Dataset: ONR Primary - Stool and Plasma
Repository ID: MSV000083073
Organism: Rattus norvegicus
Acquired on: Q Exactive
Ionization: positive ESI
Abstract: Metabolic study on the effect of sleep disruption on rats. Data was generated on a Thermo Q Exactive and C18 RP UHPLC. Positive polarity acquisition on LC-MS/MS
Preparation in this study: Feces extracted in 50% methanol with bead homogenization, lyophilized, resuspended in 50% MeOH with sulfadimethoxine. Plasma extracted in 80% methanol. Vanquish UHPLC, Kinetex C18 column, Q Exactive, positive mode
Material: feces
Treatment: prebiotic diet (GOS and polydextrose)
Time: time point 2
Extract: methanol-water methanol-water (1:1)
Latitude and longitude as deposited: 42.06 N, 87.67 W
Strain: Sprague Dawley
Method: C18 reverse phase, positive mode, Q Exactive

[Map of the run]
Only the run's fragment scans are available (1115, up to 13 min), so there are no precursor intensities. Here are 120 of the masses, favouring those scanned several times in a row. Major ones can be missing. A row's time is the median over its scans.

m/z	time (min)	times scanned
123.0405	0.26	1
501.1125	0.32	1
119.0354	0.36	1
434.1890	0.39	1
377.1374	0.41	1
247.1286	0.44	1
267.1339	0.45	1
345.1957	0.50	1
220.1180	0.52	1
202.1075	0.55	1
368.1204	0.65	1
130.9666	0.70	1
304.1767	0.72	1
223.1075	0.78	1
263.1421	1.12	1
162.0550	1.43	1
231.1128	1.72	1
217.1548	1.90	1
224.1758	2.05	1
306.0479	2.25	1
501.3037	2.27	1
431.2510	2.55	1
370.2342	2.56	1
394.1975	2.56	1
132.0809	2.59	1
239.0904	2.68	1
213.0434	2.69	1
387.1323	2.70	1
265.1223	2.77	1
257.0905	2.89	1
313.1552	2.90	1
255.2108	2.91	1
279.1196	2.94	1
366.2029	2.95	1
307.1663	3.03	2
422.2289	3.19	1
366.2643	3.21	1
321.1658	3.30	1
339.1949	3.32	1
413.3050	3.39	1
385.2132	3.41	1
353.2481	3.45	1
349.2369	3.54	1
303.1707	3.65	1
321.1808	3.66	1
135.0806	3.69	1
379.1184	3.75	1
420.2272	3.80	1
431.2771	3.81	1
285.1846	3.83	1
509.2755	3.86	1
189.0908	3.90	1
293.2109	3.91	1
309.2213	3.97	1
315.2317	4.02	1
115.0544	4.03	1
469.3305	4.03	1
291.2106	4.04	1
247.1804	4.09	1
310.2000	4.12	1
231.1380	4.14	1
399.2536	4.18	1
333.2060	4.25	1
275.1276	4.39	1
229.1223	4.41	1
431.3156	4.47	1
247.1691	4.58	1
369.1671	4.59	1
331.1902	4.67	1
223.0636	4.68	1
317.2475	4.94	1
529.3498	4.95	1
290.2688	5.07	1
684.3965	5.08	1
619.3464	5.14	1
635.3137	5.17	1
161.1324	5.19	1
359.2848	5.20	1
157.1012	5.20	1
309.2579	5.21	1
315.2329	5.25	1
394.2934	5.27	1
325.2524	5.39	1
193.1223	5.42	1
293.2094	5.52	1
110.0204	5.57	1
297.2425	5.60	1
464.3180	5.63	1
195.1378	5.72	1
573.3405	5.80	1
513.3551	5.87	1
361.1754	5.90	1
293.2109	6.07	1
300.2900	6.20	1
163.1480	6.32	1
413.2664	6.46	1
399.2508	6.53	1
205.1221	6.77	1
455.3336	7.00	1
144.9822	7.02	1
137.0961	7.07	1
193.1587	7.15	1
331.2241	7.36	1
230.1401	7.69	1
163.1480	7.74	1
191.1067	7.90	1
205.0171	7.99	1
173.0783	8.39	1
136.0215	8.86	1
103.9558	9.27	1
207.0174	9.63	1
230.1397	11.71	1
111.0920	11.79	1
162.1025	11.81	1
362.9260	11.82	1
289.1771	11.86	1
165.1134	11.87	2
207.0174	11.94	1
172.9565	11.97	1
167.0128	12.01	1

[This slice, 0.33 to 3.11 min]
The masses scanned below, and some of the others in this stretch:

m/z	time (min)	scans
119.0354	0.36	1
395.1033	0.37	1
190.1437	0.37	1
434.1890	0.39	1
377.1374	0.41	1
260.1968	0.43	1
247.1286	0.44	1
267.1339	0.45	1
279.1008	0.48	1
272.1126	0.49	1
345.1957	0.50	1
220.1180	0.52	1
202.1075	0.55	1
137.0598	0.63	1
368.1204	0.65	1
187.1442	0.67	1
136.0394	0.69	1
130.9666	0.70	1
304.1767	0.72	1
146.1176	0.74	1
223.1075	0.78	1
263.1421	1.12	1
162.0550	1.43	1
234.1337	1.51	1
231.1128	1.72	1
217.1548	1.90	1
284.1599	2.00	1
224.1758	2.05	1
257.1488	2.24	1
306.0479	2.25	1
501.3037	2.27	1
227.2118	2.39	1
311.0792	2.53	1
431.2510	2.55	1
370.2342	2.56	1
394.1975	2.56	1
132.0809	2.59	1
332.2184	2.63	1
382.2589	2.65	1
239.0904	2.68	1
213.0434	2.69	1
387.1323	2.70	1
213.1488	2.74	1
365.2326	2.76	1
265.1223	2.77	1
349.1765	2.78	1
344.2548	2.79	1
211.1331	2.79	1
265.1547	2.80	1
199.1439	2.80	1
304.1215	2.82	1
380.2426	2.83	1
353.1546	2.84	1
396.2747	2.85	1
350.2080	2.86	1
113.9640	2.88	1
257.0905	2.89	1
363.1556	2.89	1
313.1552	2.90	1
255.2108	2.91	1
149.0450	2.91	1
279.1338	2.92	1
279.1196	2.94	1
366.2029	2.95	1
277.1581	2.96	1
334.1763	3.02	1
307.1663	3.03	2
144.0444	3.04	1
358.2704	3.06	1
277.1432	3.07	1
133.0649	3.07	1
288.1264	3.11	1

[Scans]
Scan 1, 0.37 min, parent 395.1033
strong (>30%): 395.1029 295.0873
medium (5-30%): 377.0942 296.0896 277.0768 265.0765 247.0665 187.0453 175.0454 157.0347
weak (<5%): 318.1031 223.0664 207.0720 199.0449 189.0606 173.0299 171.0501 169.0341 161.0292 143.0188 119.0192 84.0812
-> Formula only (level 4): C14H15FN8O3S, [M+H]+.
Peaks:
175.0454: C5H8FN4S+
187.0453: C6H8FN4S+
189.0606: C6H10FN4S+
247.0665: C8H12FN4O2S+ (C6H4N4O lost)
295.0873: C12H15N4O3S+ (C2HFN4 lost)
377.0942: C14H14FN8O2S+ (H2O lost)
395.1029: precursor

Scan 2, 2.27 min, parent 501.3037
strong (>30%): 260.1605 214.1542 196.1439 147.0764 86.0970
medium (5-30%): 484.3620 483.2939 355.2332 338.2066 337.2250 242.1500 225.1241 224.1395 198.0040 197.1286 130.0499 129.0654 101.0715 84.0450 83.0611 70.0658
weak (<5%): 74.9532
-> Likely formula C22H40N6O7 ([M+H]+, ion C22H41N6O7+). Likely class: Polypeptides.
Possible structures for C22H40N6O7 [M+H]+ (probability):
0.11 CC(C)CC(NC(=O)C(N)CCC(N)=O)C(=O)NC(CC(C)C)C(=O)NC(CCC(N)=O)C(=O)O (in silico)
0.04 CCC(C)C(NC(=O)C(N)CCC(N)=O)C(=O)NC(CC(C)C)C(=O)NC(CCC(N)=O)C(=O)O (in silico)
0.85 none of these
Peaks:
70.0658: C4H8N+
83.0611: C4H7N2+
84.0450: C4H6NO+
86.0970: C5H12N+
101.0715: C4H9N2O+
129.0654: C5H9N2O2+
130.0499: C5H8NO3+
147.0764: C5H11N2O3+
196.1439: C10H18N3O+
197.1286: C10H17N2O2+
198.0040: C7H4NO6+
224.1395: C11H18N3O2+
225.1241: C11H17N2O3+
242.1500: C11H20N3O3+
260.1605: C11H22N3O4+
483.2939: C22H39N6O6+ (H2O lost)

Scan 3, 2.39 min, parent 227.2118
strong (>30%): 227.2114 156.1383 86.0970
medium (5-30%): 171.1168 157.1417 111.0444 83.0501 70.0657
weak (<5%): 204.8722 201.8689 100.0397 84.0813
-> Composition C13H27N2O+; not identified further.
Peaks:
70.0657: C4H8N+ (C9H19NO lost)
83.0501: C5H7O+ (C8H20N2 lost)
84.0813: C5H10N+ (C8H17NO lost)
86.0970: C5H12N+ (C8H15NO lost)
156.1383: C9H18NO+ (C4H9N lost)
227.2114: precursor

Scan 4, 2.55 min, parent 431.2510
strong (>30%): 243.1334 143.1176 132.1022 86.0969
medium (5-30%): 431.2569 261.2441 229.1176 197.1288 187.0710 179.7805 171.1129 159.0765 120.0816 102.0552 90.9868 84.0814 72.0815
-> Likely formula C19H34N4O7 ([M+H]+, ion C19H35N4O7+). Likely class: Polypeptides.
Peaks:
72.0815: C4H10N+
84.0814: C5H10N+
86.0969: C5H12N+
102.0552: C4H8NO2+
120.0816: C8H10N+
132.1022: C6H14NO2+
143.1176: C7H15N2O+
159.0765: C6H11N2O3+
171.1129: C8H15N2O2+
187.0710: C7H11N2O4+
197.1288: C10H17N2O2+
243.1334: C11H19N2O4+ (C8H16N2O3 lost)

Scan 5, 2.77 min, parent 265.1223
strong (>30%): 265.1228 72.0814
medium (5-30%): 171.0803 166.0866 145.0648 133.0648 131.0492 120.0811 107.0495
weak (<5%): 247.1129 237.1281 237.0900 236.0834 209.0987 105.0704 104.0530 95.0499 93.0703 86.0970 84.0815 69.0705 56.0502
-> The ion at 133.0648 would be the monomer if this is a proton-bound dimer. Precursor loses CO to 237.1281. Fragments with one fitting formula: 120.0811 C8H10N+, 107.0495 C7H7O+, 105.0704 C8H9+, 93.0703 C7H9+, 86.0970 C5H12N+, 72.0814 C4H10N+, 69.0705 C5H9+. Commonly read as 120.0811 (phenylalanine immonium), though other structures fit. Formula: undetermined. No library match.

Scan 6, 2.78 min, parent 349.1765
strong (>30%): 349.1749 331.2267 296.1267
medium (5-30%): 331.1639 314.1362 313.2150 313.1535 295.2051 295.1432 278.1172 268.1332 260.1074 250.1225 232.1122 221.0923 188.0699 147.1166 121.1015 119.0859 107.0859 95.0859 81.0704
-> Likely metal adduct ion.

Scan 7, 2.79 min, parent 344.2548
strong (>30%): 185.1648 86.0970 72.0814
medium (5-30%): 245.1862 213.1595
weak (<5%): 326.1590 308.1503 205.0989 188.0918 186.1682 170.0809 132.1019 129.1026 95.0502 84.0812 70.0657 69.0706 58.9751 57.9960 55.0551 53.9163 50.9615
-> Likely formula C17H33N3O4 ([M+H]+, ion C17H34N3O4+). Likely class: Polypeptides.
Possible structures for C17H33N3O4 [M+H]+ (probability):
0.06 Val-Ile-Ile, CCC(C)C(NC(=O)C(NC(=O)C(N)C(C)C)C(C)CC)C(=O)O
0.04 Val-Ile-Leu, CCC(C)C(NC(=O)C(N)C(C)C)C(=O)NC(CC(C)C)C(=O)O
0.03 Val-Leu-Ile, CCC(C)C(NC(=O)C(CC(C)C)NC(=O)C(N)C(C)C)C(=O)O
0.87 none of these
Peaks:
72.0814: C4H10N+
86.0970: C5H12N+
185.1648: C10H21N2O+ (C7H13NO3 lost)
188.0918: C8H14NO4+ (C9H20N2 lost)
213.1595: C11H21N2O2+ (C6H13NO2 lost)
245.1862: C12H25N2O3+ (C5H9NO lost)

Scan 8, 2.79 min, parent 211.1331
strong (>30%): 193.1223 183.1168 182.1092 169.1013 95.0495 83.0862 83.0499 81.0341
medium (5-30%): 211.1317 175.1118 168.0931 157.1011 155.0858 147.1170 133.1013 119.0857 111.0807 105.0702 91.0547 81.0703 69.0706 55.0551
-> Likely formula C12H18O3 ([M+H]+, ion C12H19O3+).
Possible structures for C12H18O3 [M+H]+ (probability):
0.48 2-furan-octanoic acid, O=C(O)CCCCCCCc1ccco1
0.52 none of these
Peaks:
55.0551: C4H7+ (C8H12O3 lost)
69.0706: C5H9+ (C7H10O3 lost)
81.0341: C5H5O+ (C7H14O2 lost)
81.0703: C6H9+ (C6H10O3 lost)
83.0499: C5H7O+ (C7H12O2 lost)
83.0862: C6H11+ (C6H8O3 lost)
91.0547: C7H7+ (C5H12O3 lost)
95.0495: C6H7O+ (C6H12O2 lost)
105.0702: C8H9+ (C4H10O3 lost)
111.0807: C7H11O+ (C5H8O2 lost)
119.0857: C9H11+ (C3H8O3 lost)
133.1013: C10H13+ (C2H6O3 lost)
147.1170: C11H15+ (CH2O2 + H2O lost)
157.1011: C12H13+ (3 H2O lost)
175.1118: C12H15O+ (2 H2O lost)
193.1223: C12H17O2+ (H2O lost)
211.1317: precursor

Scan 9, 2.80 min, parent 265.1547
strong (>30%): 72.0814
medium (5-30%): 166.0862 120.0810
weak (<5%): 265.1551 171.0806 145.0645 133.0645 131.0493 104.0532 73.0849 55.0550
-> Likely Valylphenylalanine, CC(C)C(N)C(=O)NC(Cc1ccccc1)C(=O)O or a close isomer (C14H20N2O3, [M+H]+). Likely class: Carboxylic acids and derivatives.
Possible structures for C14H20N2O3 [M+H]+ (probability):
0.42 Valylphenylalanine, CC(C)C(N)C(=O)NC(Cc1ccccc1)C(=O)O
0.58 none of these
Peaks:
55.0550: C4H7+
72.0814: C4H10N+ (C10H11NO3 lost)
120.0810: C8H10N+ (C6H11NO3 lost)
166.0862: C9H12NO2+ (C5H9NO lost)
265.1551: precursor

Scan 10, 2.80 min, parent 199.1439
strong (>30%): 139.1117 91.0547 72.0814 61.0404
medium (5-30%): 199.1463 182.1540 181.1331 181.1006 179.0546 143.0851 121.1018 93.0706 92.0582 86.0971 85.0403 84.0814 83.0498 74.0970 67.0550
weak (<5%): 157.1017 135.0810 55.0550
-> Likely formula C10H18N2O2 ([M+H]+, ion C10H19N2O2+).
Peaks:
55.0550: C4H7+ (C6H12N2O2 lost)
67.0550: C5H7+ (C5H12N2O2 lost)
72.0814: C4H10N+ (C6H9NO2 lost)
74.0970: C4H12N+ (C6H7NO2 lost)
83.0498: C5H7O+ (C5H12N2O lost)
84.0814: C5H10N+ (C5H9NO2 lost)
85.0403: C3H5N2O+ (C7H14O lost)
86.0971: C5H12N+ (C5H7NO2 lost)
91.0547: C7H7+
93.0706: C7H9+ (C3H10N2O2 lost)
121.1018: C9H13+ (CH6N2O2 lost)
135.0810: C9H11O+
139.1117: C9H15O+ (CH4N2O lost)
181.1331: C10H17N2O+ (H2O lost)
199.1463: precursor

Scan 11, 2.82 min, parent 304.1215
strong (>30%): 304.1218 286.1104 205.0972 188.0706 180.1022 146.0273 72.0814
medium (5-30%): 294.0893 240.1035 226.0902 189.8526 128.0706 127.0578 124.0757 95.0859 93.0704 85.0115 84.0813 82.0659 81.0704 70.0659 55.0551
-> Likely formula C13H21NO5S ([M+H]+, ion C13H22NO5S+). Likely class: Carboxylic acids and derivatives. This scan alone may not settle the call.
Peaks:
55.0551: C4H7+
70.0659: C4H8N+
72.0814: C4H10N+
81.0704: C6H9+
82.0659: C5H8N+
84.0813: C5H10N+
85.0115: C4H5S+
93.0704: C7H9+
95.0859: C7H11+
124.0757: C7H10NO+ (C6H12O4S lost)
127.0578: C7H11S+ (C6H11NO5 lost)
128.0706: C6H10NO2+ (C7H12O3S lost)
146.0273: C5H8NO2S+ (C8H14O3 lost)
180.1022: C10H14NO2+ (C3H8O3S lost)
188.0706: C11H10NO2+
226.0902: C11H16NO2S+ (C2H6O3 lost)
286.1104: C13H20NO4S+ (H2O lost)
304.1218: precursor

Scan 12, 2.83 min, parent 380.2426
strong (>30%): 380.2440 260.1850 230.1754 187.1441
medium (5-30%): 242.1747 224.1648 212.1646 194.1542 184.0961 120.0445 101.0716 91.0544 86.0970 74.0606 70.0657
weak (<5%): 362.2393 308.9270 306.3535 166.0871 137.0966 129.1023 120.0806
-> Fragments with one fitting formula: 137.0966 C9H13O+, 129.1023 C6H13N2O+, 120.0806 C8H10N+, 101.0716 C4H9N2O+, 91.0544 C7H7+, 86.0970 C5H12N+, 74.0606 C3H8NO+, 70.0657 C4H8N+. Commonly read as 91.0544 (benzyl or tropylium), 86.0970 (leucine or isoleucine immonium), 70.0657 (proline immonium), though other structures fit. Formula: undetermined. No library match.

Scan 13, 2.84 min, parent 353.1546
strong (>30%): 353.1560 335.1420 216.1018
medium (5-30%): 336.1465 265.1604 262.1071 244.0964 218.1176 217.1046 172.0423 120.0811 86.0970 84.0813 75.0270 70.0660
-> Fragments with one fitting formula: 120.0811 C8H10N+, 86.0970 C5H12N+, 84.0813 C5H10N+. Commonly read as 86.0970 (leucine or isoleucine immonium), 84.0813 (lysine or pipecolate immonium), though other structures fit. Formula: undetermined. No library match.

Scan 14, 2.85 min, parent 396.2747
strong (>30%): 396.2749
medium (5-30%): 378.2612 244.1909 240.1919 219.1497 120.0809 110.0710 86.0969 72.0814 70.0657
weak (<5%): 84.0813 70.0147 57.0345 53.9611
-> Tentative composition C22H38NO5+.
Peaks:
57.0345: C3H5O+
70.0657: C4H8N+
72.0814: C4H10N+
84.0813: C5H10N+
86.0969: C5H12N+
120.0809: C8H10N+
244.1909: C13H26NO3+ (C9H12O2 lost)
396.2749: precursor

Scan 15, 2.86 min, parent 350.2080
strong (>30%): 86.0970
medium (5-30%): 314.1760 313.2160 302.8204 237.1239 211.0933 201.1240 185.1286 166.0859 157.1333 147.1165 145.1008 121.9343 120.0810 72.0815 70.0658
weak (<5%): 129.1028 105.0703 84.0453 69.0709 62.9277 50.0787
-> Likely Ile-Ala-Phe, CCC(C)C(N)C(=O)NC(C)C(=O)NC(Cc1ccccc1)C(=O)O or a close isomer (C18H27N3O4, [M+H]+). Likely class: Polypeptides.
Peaks:
69.0709: C5H9+
70.0658: C4H8N+
72.0815: C4H10N+
84.0453: C4H6NO+
86.0970: C5H12N+
105.0703: C8H9+
120.0810: C8H10N+
129.1028: C6H13N2O+
145.1008: C11H13+
147.1165: C11H15+
157.1333: C8H17N2O+ (C10H11NO3 lost)
166.0859: C9H12NO2+ (C9H16N2O2 lost)
185.1286: C9H17N2O2+ (C9H11NO2 lost)
201.1240: C9H17N2O3+ (C9H11NO lost)
237.1239: C12H17N2O3+ (C6H11NO lost)

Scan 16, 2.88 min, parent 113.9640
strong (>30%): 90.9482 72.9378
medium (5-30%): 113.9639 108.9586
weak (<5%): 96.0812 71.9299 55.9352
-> Probably not a sample metabolite as such: iron adduct ion, FeC2H4NO+.

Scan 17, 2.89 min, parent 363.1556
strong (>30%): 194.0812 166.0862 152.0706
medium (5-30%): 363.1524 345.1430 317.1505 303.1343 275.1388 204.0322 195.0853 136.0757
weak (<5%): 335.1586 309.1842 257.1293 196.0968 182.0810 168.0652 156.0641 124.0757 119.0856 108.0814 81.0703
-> Tentative composition C18H23N2O6+.
Peaks:
136.0757: C8H10NO+
152.0706: C8H10NO2+
166.0862: C9H12NO2+ (C9H11NO4 lost)
168.0652: C8H10NO3+ (C10H13NO3 lost)
194.0812: C10H12NO3+ (C8H11NO3 lost)
275.1388: C15H19N2O3+ (C3H4O3 lost)
303.1343: C16H19N2O4+ (C2H4O2 lost)
317.1505: C17H21N2O4+ (CH2O2 lost)
363.1524: precursor

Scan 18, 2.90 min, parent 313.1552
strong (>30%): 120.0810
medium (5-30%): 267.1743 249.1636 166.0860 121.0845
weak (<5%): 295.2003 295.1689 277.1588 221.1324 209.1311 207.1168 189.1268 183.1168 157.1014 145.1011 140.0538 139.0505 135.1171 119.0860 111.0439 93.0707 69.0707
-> Likely Phe-Phe, NC(Cc1ccccc1)C(=O)NC(Cc1ccccc1)C(=O)O or a close isomer (C18H20N2O3, [M+H]+). Likely class: Carboxylic acids and derivatives.
Peaks:
120.0810: C8H10N+ (C10H11NO3 lost)
166.0860: C9H12NO2+ (C9H9NO lost)
189.1268: C13H17O+ (C5H4N2O2 lost)

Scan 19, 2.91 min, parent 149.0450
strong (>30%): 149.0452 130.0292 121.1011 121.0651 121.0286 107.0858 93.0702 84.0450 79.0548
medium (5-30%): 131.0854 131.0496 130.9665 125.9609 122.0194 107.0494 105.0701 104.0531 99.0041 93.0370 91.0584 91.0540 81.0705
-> Fragments with one fitting formula: 91.0540 C7H7+, 84.0450 C4H6NO+, 79.0548 C6H7+. Commonly read as 91.0540 (benzyl or tropylium), 84.0450 (glutamate or glutamine fragment), though other structures fit. Formula: undetermined. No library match.

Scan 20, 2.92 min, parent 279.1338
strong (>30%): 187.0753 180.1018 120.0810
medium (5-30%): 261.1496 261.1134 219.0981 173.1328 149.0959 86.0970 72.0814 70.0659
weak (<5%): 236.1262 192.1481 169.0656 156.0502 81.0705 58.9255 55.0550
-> Composition C14H19N2O4+; not identified further. Likely class: Carboxylic acids and derivatives. This scan alone may not settle the call.
Peaks:
70.0659: C4H8N+
72.0814: C4H10N+
86.0970: C5H12N+ (C9H7NO4 lost)
120.0810: C8H10N+ (C6H9NO4 lost)
149.0959: C10H13O+ (C4H6N2O3 lost)
169.0656: C12H9O+
173.1328: C13H17+ (CH2N2O4 lost)
180.1018: C10H14NO2+ (C4H5NO2 lost)
187.0753: C12H11O2+ (C2H8N2O2 lost)

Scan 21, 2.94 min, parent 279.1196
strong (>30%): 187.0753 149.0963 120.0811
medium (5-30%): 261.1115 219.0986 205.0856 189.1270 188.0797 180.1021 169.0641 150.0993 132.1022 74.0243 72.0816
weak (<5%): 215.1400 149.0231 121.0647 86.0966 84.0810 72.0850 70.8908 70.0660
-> Precursor loses C2H4O2 to 219.0986. Fragments with one fitting formula: 149.0963 C10H13O+, 132.1022 C6H14NO2+, 74.0243 C2H4NO2+. Formula: undetermined. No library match.

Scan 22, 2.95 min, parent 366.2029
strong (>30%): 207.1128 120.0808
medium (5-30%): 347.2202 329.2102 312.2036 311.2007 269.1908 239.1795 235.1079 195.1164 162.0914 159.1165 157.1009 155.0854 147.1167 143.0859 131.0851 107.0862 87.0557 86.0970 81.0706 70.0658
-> Tentative composition C18H28N3O5+.
Possible structures for C18H27N3O5 [M+H]+ (probability):
0.14 Ser-Phe-Leu, CC(C)CC(NC(=O)C(Cc1ccccc1)NC(=O)C(N)CO)C(=O)O
0.07 Ser-Phe-Ile, CCC(C)C(NC(=O)C(Cc1ccccc1)NC(=O)C(N)CO)C(=O)O
0.06 Leu-Ser-Phe, CC(C)CC(N)C(=O)NC(CO)C(=O)NC(Cc1ccccc1)C(=O)O
0.04 Phe-Ser-Ile, CCC(C)C(NC(=O)C(CO)NC(=O)C(N)Cc1ccccc1)C(=O)O
0.03 Ala-Tyr-Ile, CCC(C)C(NC(=O)C(Cc1ccc(O)cc1)NC(=O)C(C)N)C(=O)O
0.66 none of these
Peaks:
70.0658: C4H8N+
81.0706: C6H9+
86.0970: C5H12N+
87.0557: C3H7N2O+
107.0862: C8H11+
120.0808: C8H10N+
131.0851: C10H11+
143.0859: C11H11+
147.1167: C11H15+
155.0854: C12H11+
157.1009: C12H13+
159.1165: C12H15+
162.0914: C10H12NO+
195.1164: C15H15+
207.1128: C11H15N2O2+ (C7H13NO3 lost)
235.1079: C12H15N2O3+ (C6H13NO2 lost)

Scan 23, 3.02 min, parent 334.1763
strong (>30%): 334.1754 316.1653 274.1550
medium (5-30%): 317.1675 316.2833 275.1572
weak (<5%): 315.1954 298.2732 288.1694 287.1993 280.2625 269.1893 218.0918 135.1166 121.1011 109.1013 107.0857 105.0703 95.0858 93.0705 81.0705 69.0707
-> Tentative composition C17H24N3O4+.
Peaks:
81.0705: C6H9+
95.0858: C7H11+
107.0857: C8H11+
274.1550: C15H20N3O2+ (C2H4O2 lost)
316.1653: C17H22N3O3+ (H2O lost)
334.1754: precursor

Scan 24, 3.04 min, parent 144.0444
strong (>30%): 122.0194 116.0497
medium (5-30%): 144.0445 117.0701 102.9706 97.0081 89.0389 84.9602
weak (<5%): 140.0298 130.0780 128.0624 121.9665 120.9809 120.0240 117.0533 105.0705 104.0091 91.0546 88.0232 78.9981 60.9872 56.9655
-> Composition C9H6NO+; not identified further. Much of the strong signal is not assigned to this ion.

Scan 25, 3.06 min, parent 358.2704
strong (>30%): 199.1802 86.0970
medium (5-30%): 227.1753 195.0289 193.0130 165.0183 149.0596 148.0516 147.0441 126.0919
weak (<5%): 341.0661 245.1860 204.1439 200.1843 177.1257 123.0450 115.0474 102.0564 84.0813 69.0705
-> Likely formula C18H35N3O4 ([M+H]+, ion C18H36N3O4+).
Possible structures for C18H35N3O4 [M+H]+ (probability):
0.17 Leu-leu-leu, CC(C)CC(N)C(=O)NC(CC(C)C)C(=O)NC(CC(C)C)C(=O)O
0.83 none of these
Peaks:
86.0970: C5H12N+
126.0919: C7H12NO+
147.0441: C9H7O2+
148.0516: C7H6N3O+
149.0596: C9H9O2+
165.0183: C8H5O4+
199.1802: C11H23N2O+ (C7H13NO3 lost)
227.1753: C12H23N2O2+ (C6H13NO2 lost)

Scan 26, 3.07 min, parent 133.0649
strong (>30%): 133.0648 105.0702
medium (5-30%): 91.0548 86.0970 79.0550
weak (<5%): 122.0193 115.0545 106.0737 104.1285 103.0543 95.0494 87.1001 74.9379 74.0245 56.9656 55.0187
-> Precursor loses CO to 105.0702, C2H2O to 91.0548. Fragments with one fitting formula: 105.0702 C8H9+, 103.0543 C8H7+, 91.0548 C7H7+, 86.0970 C5H12N+. Commonly read as 91.0548 (benzyl or tropylium), 86.0970 (leucine or isoleucine immonium), though other structures fit. Formula: undetermined. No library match.

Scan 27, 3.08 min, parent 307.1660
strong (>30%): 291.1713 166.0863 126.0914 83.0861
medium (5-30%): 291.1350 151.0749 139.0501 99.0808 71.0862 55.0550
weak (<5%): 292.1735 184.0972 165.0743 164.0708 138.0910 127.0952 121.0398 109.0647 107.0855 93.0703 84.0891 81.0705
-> Tentative composition C16H23N2O4+. This scan alone may not settle the call.
Peaks:
55.0550: C4H7+
71.0862: C5H11+
83.0861: C6H11+
99.0808: C6H11O+
126.0914: C7H12NO+ (C9H11NO3 lost)
138.0910: C8H12NO+ (C8H11NO3 lost)
139.0501: C6H7N2O2+ (C10H16O2 lost)
151.0749: C9H11O2+ (C7H12N2O2 lost)
166.0863: C9H12NO2+ (C7H11NO2 lost)
291.1350: C15H19N2O4+ (CH4 lost)

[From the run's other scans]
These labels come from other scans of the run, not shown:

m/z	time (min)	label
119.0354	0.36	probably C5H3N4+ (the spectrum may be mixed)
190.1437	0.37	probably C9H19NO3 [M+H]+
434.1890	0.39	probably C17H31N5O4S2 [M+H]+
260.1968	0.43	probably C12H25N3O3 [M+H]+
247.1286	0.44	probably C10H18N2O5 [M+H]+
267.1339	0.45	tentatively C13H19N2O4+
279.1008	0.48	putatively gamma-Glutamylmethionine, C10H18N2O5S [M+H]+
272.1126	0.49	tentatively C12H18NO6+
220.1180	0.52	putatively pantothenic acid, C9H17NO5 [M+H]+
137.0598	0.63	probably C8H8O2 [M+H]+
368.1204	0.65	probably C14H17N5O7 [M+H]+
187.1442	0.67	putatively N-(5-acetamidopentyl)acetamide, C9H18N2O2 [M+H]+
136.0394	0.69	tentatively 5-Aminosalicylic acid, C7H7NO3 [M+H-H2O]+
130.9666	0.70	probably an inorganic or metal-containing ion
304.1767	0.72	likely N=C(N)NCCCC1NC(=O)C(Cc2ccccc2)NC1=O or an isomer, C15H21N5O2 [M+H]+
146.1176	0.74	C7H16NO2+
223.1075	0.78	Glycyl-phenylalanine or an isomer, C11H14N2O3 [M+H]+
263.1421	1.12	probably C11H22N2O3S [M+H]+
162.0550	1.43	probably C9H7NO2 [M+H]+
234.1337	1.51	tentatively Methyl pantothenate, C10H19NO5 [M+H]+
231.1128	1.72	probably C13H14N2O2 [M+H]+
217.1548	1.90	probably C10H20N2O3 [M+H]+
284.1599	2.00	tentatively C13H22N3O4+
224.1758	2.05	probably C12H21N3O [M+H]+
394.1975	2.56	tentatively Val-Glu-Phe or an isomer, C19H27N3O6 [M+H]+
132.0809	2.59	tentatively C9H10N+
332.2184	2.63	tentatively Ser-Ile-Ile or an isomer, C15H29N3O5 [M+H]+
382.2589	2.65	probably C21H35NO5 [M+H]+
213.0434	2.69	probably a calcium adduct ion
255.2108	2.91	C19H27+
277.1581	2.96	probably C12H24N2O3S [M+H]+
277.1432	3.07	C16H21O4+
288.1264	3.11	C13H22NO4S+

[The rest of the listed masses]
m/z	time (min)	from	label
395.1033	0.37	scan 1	probably C14H15FN8O3S [M+H]+
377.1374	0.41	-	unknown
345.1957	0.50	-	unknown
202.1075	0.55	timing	probably [M+H-H2O]+ of the molecule that gives 220.1180 (putatively pantothenic acid)
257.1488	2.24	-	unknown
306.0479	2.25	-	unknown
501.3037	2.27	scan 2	probably C22H40N6O7 [M+H]+
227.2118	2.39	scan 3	C13H27N2O+
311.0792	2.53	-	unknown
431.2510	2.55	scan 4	probably C19H34N4O7 [M+H]+
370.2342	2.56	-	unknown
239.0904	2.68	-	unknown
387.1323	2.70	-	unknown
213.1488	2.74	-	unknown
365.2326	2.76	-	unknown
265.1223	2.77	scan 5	unknown
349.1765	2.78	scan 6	probably a metal adduct ion
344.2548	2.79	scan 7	probably C17H33N3O4 [M+H]+
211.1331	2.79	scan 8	probably C12H18O3 [M+H]+
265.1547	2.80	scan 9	likely Valylphenylalanine or an isomer, C14H20N2O3 [M+H]+
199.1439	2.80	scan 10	probably C10H18N2O2 [M+H]+
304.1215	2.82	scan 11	probably C13H21NO5S [M+H]+
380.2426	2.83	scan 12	unknown
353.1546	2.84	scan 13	unknown
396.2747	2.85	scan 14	tentatively C22H38NO5+
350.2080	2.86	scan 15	likely Ile-Ala-Phe or an isomer, C18H27N3O4 [M+H]+
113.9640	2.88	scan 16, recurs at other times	probably an iron adduct ion (perhaps background, or a peak's tail)
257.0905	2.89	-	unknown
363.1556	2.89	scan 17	tentatively C18H23N2O6+
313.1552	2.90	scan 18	likely Phe-Phe or an isomer, C18H20N2O3 [M+H]+
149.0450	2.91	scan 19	unknown
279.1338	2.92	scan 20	probably C14H19N2O4+
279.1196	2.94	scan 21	unknown
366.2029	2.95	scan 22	tentatively C18H28N3O5+
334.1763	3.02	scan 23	tentatively C17H24N3O4+
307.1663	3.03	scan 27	tentatively C16H23N2O4+
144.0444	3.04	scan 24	probably C9H6NO+ (the spectrum may be mixed)
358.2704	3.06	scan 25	probably C18H35N3O4 [M+H]+
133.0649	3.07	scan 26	unknown

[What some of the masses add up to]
- At 0.52 min, 2 masses probably come from one molecule, putatively pantothenic acid (C9H17NO5): 220.1180 [M+H]+ and 202.1075 [M+H-H2O]+.